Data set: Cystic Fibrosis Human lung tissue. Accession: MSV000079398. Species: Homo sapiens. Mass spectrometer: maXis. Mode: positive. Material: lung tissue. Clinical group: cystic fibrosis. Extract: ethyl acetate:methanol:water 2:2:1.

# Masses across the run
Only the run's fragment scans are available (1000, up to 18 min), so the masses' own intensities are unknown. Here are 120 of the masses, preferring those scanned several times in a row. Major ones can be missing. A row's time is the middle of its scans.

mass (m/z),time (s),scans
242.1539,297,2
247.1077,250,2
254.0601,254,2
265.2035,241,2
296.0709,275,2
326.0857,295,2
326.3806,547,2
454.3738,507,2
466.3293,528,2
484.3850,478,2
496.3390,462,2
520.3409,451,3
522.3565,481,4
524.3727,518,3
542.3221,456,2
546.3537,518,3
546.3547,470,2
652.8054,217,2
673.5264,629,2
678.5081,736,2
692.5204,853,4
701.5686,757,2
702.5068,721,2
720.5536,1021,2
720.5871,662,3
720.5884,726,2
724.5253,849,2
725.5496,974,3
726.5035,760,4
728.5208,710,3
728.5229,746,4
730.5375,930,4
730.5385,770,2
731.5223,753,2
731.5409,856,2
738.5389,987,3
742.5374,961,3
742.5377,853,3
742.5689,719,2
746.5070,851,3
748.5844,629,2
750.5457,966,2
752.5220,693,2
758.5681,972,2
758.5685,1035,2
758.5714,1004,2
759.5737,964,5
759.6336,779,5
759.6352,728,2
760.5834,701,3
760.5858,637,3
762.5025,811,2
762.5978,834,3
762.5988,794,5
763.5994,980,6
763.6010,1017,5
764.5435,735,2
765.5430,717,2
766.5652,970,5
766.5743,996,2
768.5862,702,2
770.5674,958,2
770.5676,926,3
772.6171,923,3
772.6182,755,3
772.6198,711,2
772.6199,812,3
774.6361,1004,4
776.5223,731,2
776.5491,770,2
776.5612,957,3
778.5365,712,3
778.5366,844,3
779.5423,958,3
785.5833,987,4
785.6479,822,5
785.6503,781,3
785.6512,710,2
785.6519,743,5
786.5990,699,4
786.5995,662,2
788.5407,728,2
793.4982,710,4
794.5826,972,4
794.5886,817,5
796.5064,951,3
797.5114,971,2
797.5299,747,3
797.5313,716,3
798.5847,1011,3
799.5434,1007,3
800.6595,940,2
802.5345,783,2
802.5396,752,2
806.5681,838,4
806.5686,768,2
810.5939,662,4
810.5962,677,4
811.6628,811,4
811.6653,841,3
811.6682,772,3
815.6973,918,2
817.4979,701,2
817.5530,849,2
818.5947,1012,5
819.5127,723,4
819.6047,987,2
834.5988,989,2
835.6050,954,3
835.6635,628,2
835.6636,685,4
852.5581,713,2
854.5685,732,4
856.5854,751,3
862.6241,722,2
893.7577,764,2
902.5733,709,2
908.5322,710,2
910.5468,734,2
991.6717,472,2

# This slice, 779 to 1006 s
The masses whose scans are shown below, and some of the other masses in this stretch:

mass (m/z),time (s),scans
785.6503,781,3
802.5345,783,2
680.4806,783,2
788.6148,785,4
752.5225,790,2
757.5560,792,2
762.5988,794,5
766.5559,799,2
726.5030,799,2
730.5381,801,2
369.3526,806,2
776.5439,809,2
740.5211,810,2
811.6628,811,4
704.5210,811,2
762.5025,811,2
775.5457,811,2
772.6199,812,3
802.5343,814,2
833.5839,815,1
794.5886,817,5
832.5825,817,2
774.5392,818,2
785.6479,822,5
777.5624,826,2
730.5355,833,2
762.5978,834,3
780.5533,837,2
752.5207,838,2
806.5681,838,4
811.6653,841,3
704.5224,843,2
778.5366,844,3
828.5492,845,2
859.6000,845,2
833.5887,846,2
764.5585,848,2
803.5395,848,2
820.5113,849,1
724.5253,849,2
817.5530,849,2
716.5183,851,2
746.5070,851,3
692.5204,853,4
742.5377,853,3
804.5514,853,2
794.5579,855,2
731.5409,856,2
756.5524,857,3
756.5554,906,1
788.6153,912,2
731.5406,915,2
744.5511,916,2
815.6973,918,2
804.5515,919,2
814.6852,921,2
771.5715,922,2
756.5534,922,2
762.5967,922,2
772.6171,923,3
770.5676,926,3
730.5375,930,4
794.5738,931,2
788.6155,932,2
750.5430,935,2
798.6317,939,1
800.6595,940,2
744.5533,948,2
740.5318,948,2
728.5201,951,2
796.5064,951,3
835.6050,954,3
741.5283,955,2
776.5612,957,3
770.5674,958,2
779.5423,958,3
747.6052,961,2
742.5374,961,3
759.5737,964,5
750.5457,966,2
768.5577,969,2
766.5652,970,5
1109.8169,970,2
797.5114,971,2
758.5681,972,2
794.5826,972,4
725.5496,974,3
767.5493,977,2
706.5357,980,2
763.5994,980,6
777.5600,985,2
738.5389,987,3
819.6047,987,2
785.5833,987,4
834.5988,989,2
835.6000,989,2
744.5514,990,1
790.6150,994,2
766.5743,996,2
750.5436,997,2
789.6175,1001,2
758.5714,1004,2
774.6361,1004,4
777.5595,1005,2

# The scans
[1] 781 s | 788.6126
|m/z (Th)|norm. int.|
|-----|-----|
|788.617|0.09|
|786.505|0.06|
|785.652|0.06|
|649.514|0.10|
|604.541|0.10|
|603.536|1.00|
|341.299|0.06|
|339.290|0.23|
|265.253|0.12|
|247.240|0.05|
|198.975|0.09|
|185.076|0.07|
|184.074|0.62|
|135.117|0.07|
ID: Likely formula C44H86NO8P ([M+H]+, ion C44H87NO8P+). A better scan would help confirm this.
Fragment ions: 135.117 C10H15+; 265.253 C18H33O+; 339.290 C21H39O3+; 603.536 C39H71O4+; 649.514 C36H74O7P+

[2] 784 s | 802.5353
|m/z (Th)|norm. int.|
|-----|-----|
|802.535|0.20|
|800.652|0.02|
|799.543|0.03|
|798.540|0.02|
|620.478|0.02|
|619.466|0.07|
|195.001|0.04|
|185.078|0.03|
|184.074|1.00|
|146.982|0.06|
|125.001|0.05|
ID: Tentative composition C44H78NNaO8P+. A better scan would help confirm this.

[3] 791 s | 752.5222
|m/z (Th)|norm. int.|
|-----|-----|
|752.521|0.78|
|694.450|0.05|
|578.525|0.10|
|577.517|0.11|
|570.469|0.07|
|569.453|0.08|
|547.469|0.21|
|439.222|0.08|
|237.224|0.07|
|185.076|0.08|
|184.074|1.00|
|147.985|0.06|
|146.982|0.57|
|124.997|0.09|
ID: Tentative composition C40H76NNaO8P+.
Fragment ions: 439.222 C21H37NaO6P+; 752.521 precursor

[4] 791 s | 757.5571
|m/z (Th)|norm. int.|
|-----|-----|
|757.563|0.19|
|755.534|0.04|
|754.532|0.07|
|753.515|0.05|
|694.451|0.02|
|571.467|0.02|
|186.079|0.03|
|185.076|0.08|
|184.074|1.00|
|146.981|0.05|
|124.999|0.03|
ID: Probably PC 34:3, C42H78NO8P, as [M+H]+. What was isolated is the M+1 isotope of that ion.

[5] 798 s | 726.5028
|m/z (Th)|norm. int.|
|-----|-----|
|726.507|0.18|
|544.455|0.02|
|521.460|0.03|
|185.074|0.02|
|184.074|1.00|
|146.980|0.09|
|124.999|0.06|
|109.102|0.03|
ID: Probably PC 32:4, C40H72NO8P, as [M+H]+.

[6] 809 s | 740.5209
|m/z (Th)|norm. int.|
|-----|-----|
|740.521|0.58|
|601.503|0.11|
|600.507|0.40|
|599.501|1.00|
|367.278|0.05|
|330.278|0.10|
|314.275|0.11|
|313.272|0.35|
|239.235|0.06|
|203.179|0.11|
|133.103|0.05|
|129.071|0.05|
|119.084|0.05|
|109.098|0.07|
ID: [M+H]+ of PE 36:4, C41H74NO8P (rule-based lipid annotation).
Fragment ions: 119.084 C9H11+; 129.071 C10H9+; 133.103 C10H13+; 203.179 C15H23+; 239.235 C16H31O+; 313.272 C19H37O3+; 330.278 C22H36NO+; 599.501 C39H67O4+; 740.521 precursor

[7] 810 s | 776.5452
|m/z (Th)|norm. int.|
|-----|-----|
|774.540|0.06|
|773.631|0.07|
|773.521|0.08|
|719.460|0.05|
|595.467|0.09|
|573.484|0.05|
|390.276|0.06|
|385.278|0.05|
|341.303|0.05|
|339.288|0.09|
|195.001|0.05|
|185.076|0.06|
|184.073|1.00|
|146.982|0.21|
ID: Tentative composition C41H79NO10P+. A better scan would help confirm this.
Fragment ions: 339.288 C21H39O3+; 341.303 C21H41O3+; 573.484 C37H65O4+

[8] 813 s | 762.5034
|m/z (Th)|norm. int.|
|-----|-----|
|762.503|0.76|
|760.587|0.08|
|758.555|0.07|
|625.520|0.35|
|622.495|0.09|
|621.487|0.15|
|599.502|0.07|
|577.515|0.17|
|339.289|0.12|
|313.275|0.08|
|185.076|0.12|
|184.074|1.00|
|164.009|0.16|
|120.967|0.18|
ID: Comes out with scan 6, and together they fit one molecule, C41H74NO8P, as [M+H]+ there and [M+Na]+ here. So this ion is probably C41H74NNaO8P+.
Fragment ions: 120.967 C2H2O4P+; 313.275 C19H37O3+; 625.520 C39H70NaO4+; 762.503 precursor

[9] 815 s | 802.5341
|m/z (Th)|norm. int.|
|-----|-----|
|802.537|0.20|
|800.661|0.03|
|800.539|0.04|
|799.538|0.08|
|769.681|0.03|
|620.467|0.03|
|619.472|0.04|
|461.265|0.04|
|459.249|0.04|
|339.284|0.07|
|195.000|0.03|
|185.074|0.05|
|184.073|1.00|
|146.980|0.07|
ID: Likely formula C46H76NO8P ([M+H]+, ion C46H77NO8P+). A better scan would help confirm this.

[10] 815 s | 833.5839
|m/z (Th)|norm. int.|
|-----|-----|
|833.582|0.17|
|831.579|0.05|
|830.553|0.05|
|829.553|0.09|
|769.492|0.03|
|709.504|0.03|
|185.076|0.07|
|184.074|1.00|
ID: Tentatively the lipid PC 40:7 (C48H82NO8P, [M+H]+). What was isolated is the M+1 isotope of that ion.

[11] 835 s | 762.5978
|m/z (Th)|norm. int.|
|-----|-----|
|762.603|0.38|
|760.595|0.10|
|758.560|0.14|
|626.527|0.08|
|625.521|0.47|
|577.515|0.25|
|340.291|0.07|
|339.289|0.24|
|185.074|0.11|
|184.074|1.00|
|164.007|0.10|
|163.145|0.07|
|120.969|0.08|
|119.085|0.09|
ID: [M+H]+ of PC 34:0, C42H84NO8P (rule-based lipid annotation). Only the total of carbons and double bonds is known.
Fragment ions: 119.085 C9H11+; 120.969 C2H2O4P+; 339.289 C21H39O3+; 577.515 C37H69O4+; 762.603 precursor

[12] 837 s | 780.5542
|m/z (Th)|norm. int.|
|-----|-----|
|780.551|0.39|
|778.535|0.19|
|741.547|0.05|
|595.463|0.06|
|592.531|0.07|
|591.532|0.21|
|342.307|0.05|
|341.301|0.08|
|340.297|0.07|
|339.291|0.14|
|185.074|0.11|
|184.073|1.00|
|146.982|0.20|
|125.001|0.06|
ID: Likely formula C44H78NO8P ([M+H]+, ion C44H79NO8P+).
Fragment ions: 339.291 C21H39O3+; 592.531 C37H70NO4+; 741.547 C42H78O8P+; 780.551 precursor

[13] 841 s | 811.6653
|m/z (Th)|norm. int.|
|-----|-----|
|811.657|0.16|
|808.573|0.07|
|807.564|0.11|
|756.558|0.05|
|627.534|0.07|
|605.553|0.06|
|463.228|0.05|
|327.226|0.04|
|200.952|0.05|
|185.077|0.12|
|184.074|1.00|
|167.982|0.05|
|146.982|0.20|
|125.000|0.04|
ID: Probably SM 42:3;O2, C47H91N2O6P, as [M+H]+.

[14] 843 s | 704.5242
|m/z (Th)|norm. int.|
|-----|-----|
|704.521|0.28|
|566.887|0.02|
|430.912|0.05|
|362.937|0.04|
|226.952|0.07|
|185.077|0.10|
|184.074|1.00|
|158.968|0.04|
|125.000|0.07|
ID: Lipid: PC 30:1 (C38H74NO8P, [M+H]+). Only the total of carbons and double bonds is known.
Fragment ions: 158.968 CH4O7P+; 704.521 precursor

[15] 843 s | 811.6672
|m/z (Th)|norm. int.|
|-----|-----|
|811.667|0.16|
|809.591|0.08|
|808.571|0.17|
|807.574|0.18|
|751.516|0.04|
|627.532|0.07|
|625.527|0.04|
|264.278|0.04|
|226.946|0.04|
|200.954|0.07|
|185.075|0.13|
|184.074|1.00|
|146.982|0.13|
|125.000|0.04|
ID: Lipid SM 42:3;O2 (C47H91N2O6P, [M+H]+); chains and positions are not fixed.

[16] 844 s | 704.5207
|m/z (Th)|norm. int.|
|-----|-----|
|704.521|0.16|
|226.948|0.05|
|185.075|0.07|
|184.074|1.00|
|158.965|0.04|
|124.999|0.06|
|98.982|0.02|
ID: Lipid: PC 30:1 (C38H74NO8P, [M+H]+).

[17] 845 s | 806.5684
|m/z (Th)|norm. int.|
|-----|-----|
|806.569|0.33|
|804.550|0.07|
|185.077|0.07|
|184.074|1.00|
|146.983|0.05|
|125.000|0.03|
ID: Elutes with scan 11, and together they fit one molecule, C42H84NO8P, as [M+H]+ there and [M+2Na-H]+ here. Without that clue: Likely formula C46H80NO8P ([M+H]+, ion C46H81NO8P+).

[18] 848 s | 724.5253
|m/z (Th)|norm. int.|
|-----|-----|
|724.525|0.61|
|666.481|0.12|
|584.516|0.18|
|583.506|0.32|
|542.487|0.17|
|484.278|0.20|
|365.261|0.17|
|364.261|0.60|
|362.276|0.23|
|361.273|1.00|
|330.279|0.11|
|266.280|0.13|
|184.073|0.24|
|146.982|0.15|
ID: Ion formula C41H75NO7P+; adduct and structure open.
Fragment ions: 330.279 C22H36NO+; 361.273 C23H37O3+; 583.506 C39H67O3+; 584.516 C35H71NO3P+; 666.481 C38H69NO6P+; 724.525 precursor

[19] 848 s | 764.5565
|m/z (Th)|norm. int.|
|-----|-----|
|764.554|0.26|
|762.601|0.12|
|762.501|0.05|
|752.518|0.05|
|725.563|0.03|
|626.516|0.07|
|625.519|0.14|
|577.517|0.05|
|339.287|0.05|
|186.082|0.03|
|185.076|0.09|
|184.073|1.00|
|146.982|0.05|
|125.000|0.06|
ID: Tentatively the lipid PC O-36:6 (C44H78NO7P, [M+H]+). A better scan would help confirm this.
Fragment ions: 339.287 C21H39O3+; 577.517 C37H69O4+; 764.554 precursor

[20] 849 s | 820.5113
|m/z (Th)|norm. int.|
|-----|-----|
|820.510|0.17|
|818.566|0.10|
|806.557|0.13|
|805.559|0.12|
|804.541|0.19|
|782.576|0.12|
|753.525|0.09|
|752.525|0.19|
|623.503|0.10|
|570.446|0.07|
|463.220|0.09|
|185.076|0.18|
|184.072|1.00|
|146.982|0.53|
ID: Tentative composition C43H76NNaO10P+. This ion alone may not settle the call.
Fragment ions: 463.220 C23H37NaO6P+; 820.510 precursor

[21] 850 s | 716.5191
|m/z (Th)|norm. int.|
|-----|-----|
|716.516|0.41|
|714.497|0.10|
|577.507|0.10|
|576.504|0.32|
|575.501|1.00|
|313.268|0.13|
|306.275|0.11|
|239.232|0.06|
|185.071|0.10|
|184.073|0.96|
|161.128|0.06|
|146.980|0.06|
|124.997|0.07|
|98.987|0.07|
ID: Ion formula C39H75NO8P+; adduct and structure open.
Fragment ions: 575.501 C37H67O4+; 716.516 precursor

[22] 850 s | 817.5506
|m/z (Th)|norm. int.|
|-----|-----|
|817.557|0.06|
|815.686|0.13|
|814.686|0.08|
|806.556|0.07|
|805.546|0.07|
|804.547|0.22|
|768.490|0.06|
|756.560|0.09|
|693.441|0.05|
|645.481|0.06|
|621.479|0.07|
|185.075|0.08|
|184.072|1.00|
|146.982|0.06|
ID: Tentative composition C47H79NO8P+.

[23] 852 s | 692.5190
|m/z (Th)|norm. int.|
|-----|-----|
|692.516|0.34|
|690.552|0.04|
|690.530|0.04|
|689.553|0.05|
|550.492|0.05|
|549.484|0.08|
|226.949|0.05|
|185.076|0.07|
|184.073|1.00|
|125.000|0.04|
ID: phosphatidylcholine; PC 29:0; C37H74NO8P; [M+H]+.
Fragment ions: 550.492 C31H69NO4P+; 692.516 precursor

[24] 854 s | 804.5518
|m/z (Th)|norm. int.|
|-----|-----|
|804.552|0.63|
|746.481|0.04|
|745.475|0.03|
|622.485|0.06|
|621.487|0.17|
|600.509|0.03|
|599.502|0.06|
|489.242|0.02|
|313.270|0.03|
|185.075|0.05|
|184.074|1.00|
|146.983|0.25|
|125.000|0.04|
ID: Ion formula C44H80NNaO8P+; adduct and structure open.

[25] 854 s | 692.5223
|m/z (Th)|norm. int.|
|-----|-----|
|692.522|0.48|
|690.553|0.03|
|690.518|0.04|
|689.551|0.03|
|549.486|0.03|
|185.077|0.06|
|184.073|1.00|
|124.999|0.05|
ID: PC 29:0, C37H74NO8P, [M+H]+; phosphatidylcholine by its class-specific fragments.

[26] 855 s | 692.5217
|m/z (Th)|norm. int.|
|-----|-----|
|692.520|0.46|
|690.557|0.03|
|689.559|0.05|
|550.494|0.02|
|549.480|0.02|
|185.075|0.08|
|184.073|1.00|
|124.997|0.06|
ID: Fragments are those of a phosphatidylcholine. Mass fits PC 29:0, C37H74NO8P, as [M+H]+.

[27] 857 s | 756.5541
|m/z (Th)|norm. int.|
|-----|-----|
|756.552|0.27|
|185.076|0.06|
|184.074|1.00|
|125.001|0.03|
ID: phosphatidylcholine; PC 34:3; C42H78NO8P; [M+H]+. Sum composition; the individual chains are not resolved.

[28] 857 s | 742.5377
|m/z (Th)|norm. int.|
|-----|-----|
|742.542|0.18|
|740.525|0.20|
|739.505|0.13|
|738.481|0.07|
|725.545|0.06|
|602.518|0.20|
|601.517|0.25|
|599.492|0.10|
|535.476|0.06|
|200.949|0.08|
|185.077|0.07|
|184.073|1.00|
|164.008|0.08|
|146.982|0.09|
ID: Ion formula C41H77NO8P+; adduct and structure open.
Fragment ions: 535.476 C34H63O4+; 601.517 C39H69O4+; 602.518 C38H68NO4+; 742.542 precursor

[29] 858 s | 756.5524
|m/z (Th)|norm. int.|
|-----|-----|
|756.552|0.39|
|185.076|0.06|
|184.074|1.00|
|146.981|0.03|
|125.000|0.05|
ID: Likely formula C42H78NO8P ([M+H]+, ion C42H79NO8P+).

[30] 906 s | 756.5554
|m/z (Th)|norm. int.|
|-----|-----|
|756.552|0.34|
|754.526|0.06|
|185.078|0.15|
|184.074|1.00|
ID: Likely formula C42H78NO8P ([M+H]+, ion C42H79NO8P+). Class: Glycerophospholipids.

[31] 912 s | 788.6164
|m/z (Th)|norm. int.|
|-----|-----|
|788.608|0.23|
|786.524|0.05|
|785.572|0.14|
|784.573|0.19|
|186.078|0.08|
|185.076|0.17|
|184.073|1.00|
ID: Level 3: PC 36:1 | C44H86NO8P | [M+H]+.

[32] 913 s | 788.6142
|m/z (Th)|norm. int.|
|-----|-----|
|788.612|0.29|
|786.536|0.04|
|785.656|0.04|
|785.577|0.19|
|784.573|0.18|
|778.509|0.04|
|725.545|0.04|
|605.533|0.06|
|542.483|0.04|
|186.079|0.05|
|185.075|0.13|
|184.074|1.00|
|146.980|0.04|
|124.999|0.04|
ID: Likely formula C44H86NO8P ([M+H]+, ion C44H87NO8P+).

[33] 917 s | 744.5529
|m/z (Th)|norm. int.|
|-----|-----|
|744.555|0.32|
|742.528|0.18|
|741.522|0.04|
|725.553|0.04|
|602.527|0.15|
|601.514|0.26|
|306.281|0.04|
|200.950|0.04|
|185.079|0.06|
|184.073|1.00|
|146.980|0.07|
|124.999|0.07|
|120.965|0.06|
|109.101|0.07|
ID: Likely formula C41H78NO8P ([M+H]+, ion C41H79NO8P+).
Fragment ions: 109.101 C8H13+; 306.281 C20H36NO+; 602.527 C35H73NO4P+; 744.555 precursor

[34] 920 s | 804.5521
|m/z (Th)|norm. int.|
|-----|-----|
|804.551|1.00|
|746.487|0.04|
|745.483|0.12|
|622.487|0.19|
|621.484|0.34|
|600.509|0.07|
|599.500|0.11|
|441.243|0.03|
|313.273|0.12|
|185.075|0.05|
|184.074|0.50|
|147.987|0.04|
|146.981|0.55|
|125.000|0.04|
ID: Ion formula C44H80NNaO8P+; adduct and structure open. Class: Glycerophospholipids.
Fragment ions: 313.273 C19H37O3+; 745.483 C41H71NaO8P+

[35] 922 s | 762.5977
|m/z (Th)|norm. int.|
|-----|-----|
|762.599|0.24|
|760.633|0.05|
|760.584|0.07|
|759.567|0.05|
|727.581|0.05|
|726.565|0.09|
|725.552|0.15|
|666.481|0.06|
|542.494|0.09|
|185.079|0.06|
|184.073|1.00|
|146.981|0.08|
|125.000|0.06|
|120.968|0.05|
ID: Lipid PC 34:0 (C42H84NO8P, [M+H]+); chains and positions are not fixed.
Fragment ions: 120.968 C2H2O4P+; 762.599 precursor

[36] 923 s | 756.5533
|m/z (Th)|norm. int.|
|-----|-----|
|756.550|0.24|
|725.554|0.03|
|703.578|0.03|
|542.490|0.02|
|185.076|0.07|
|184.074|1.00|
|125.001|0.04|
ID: Lipid: PC 34:3 (C42H78NO8P, [M+H]+).

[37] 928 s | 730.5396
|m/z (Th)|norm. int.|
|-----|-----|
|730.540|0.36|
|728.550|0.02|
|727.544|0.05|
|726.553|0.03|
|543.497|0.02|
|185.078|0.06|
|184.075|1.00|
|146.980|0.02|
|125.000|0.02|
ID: Likely formula C40H76NO8P ([M+H]+, ion C40H77NO8P+).

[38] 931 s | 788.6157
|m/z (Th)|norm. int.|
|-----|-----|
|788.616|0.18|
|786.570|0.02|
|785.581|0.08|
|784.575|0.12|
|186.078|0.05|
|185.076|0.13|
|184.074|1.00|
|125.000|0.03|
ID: [M+H]+ of PC 36:1, C44H86NO8P (rule-based lipid annotation).

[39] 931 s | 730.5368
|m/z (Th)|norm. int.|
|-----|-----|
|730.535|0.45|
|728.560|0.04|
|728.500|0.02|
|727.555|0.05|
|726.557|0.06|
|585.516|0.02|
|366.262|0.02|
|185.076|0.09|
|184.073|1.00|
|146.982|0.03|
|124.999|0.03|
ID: Likely formula C40H76NO8P ([M+H]+, ion C40H77NO8P+).

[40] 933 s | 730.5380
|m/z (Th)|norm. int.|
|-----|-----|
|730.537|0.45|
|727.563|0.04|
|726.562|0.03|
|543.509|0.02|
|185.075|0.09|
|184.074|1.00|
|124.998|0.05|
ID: PC 32:2, C40H76NO8P, [M+H]+; phosphatidylcholine by its class-specific fragments.

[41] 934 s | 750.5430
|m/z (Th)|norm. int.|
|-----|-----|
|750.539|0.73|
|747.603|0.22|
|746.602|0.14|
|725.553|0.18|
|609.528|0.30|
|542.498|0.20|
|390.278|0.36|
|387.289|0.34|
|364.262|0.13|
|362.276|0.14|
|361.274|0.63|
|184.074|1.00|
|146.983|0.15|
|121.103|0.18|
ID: Ion formula C43H77NO7P+; adduct and structure open. Class: Glycerophospholipids.
Fragment ions: 361.274 C23H37O3+; 387.289 C25H39O3+; 609.528 C41H69O3+; 750.539 precursor

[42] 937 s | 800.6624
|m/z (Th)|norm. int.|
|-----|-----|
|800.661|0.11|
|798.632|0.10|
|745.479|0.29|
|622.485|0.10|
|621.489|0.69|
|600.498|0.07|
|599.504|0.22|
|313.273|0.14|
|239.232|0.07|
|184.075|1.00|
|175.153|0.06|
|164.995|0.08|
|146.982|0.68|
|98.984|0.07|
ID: Lipid PC O-38:2 (C46H90NO7P, [M+H]+); chains and positions are not fixed.
Fragment ions: 98.984 H4O4P+; 164.995 C4H6O5P+; 313.273 C19H37O3+; 621.489 C34H70O7P+; 622.485 C33H69NO7P+; 800.661 precursor

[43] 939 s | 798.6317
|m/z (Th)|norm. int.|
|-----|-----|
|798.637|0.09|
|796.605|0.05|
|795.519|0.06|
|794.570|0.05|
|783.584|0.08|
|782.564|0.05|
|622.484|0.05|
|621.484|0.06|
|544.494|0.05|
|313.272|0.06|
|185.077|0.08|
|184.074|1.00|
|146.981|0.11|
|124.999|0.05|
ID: Likely formula C46H88NO7P ([M+H]+, ion C46H89NO7P+). A better scan would help confirm this.
Fragment ions: 313.272 C19H37O3+; 621.484 C34H70O7P+; 622.484 C33H69NO7P+; 798.637 precursor

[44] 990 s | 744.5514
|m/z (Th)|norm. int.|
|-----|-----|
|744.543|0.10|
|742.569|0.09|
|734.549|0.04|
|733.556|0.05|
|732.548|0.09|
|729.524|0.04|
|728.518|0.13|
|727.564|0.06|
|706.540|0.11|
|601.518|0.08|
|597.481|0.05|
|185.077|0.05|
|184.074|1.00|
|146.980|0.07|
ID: Likely formula C41H78NO8P ([M+H]+, ion C41H79NO8P+).
Fragment ions: 601.518 C39H69O4+; 706.540 C38H77NO8P+; 728.518 C40H75NO8P+

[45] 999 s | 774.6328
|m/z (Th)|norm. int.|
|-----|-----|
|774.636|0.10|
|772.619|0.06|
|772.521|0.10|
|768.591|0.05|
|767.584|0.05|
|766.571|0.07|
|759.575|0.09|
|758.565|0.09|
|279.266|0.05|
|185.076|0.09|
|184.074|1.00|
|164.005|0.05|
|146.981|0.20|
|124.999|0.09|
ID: Likely formula C44H88NO7P ([M+H]+, ion C44H89NO7P+).

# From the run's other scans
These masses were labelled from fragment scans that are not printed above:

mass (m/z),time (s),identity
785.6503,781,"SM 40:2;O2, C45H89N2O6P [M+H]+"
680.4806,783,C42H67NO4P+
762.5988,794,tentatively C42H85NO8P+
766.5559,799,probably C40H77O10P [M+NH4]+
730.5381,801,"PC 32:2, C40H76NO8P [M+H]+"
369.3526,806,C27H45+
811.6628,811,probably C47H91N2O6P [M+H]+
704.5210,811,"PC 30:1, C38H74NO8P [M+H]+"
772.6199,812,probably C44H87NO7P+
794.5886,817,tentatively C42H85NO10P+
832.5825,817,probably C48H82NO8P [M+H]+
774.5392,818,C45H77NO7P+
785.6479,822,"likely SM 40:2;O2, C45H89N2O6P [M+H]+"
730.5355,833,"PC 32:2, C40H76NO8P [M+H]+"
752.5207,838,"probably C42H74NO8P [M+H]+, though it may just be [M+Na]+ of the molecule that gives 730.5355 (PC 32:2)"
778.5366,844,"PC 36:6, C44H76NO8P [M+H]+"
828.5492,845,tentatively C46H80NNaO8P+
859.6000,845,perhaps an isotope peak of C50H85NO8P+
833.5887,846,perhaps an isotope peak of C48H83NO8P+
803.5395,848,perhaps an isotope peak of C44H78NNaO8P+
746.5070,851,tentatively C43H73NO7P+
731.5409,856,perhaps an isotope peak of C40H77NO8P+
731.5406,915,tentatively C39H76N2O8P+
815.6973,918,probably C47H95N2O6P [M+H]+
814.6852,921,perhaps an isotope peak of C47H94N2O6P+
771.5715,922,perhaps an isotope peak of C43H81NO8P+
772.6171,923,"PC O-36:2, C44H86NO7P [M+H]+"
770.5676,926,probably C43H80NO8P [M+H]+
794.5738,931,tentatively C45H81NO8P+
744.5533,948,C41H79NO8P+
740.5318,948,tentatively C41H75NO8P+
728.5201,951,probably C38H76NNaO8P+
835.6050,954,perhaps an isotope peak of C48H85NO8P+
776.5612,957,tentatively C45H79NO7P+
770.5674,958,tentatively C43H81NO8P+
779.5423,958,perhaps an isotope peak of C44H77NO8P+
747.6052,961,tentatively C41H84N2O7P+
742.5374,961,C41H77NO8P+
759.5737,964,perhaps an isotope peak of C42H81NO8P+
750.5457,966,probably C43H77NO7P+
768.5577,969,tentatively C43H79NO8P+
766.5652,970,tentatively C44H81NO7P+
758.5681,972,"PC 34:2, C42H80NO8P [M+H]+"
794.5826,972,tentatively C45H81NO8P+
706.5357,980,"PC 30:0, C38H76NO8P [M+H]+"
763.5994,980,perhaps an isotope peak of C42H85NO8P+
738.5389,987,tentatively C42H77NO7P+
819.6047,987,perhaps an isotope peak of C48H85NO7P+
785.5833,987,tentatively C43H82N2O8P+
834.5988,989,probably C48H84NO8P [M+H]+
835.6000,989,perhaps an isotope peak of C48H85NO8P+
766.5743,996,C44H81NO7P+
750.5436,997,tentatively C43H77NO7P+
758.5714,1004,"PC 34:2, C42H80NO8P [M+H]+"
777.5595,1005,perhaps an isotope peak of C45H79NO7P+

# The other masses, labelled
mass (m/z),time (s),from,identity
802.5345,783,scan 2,tentatively C44H78NNaO8P+
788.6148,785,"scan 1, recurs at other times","probably C44H86NO8P [M+H]+ (perhaps background, or a peak's tail)"
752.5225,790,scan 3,tentatively C40H76NNaO8P+
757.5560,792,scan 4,perhaps an isotope peak of C42H79NO8P+
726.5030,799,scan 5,"likely PC 32:4, C40H72NO8P [M+H]+"
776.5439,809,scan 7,tentatively C41H79NO10P+
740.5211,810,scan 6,"PE 36:4, C41H74NO8P [M+H]+"
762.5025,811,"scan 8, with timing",probably [M+Na]+ of the molecule that gives 740.5211 (PE 36:4)
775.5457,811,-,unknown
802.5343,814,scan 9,probably C46H76NO8P [M+H]+
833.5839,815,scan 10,perhaps an isotope peak of C48H83NO8P+
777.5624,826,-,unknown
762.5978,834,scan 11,"PC 34:0, C42H84NO8P [M+H]+"
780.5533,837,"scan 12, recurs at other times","probably C44H78NO8P [M+H]+ (perhaps background, or a peak's tail)"
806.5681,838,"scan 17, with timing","probably C46H80NO8P [M+H]+, though it may just be [M+2Na-H]+ of the molecule that gives 762.5978 (PC 34:0)"
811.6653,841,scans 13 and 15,"likely SM 42:3;O2, C47H91N2O6P [M+H]+"
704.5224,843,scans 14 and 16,"PC 30:1, C38H74NO8P [M+H]+"
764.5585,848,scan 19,"tentatively PC O-36:6, C44H78NO7P [M+H]+"
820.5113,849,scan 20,tentatively C43H76NNaO10P+
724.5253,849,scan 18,C41H75NO7P+
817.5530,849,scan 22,perhaps an isotope peak of C47H79NO8P+
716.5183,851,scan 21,C39H75NO8P+
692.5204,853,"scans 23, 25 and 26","PC 29:0, C37H74NO8P [M+H]+"
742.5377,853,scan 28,C41H77NO8P+
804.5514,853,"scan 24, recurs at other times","C44H80NNaO8P+ (perhaps background, or a peak's tail)"
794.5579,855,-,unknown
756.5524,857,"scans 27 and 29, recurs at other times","PC 34:3, C42H78NO8P [M+H]+ (perhaps background, or a peak's tail)"
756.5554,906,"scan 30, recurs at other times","probably C42H78NO8P [M+H]+ (perhaps background, or a peak's tail)"
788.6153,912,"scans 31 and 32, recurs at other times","PC 36:1, C44H86NO8P [M+H]+ (perhaps background, or a peak's tail)"
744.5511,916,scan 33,probably C41H78NO8P [M+H]+
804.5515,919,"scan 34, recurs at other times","C44H80NNaO8P+ (perhaps background, or a peak's tail)"
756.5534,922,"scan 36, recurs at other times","PC 34:3, C42H78NO8P [M+H]+ (perhaps background, or a peak's tail)"
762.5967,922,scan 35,"PC 34:0, C42H84NO8P [M+H]+"
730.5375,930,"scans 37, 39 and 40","PC 32:2, C40H76NO8P [M+H]+"
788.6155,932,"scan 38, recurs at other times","PC 36:1, C44H86NO8P [M+H]+ (perhaps background, or a peak's tail)"
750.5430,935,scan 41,C43H77NO7P+
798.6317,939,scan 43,probably C46H88NO7P [M+H]+
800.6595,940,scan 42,"PC O-38:2, C46H90NO7P [M+H]+"
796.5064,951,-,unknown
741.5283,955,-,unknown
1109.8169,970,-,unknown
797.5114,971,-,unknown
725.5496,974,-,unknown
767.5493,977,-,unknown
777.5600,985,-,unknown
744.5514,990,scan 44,probably C41H78NO8P [M+H]+
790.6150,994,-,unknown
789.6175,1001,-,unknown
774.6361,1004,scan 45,probably C44H88NO7P [M+H]+

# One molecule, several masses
- At 810 s, 2 masses probably come from one molecule, PE 36:4 (C41H74NO8P): 740.5211 [M+H]+ and 762.5025 [M+Na]+.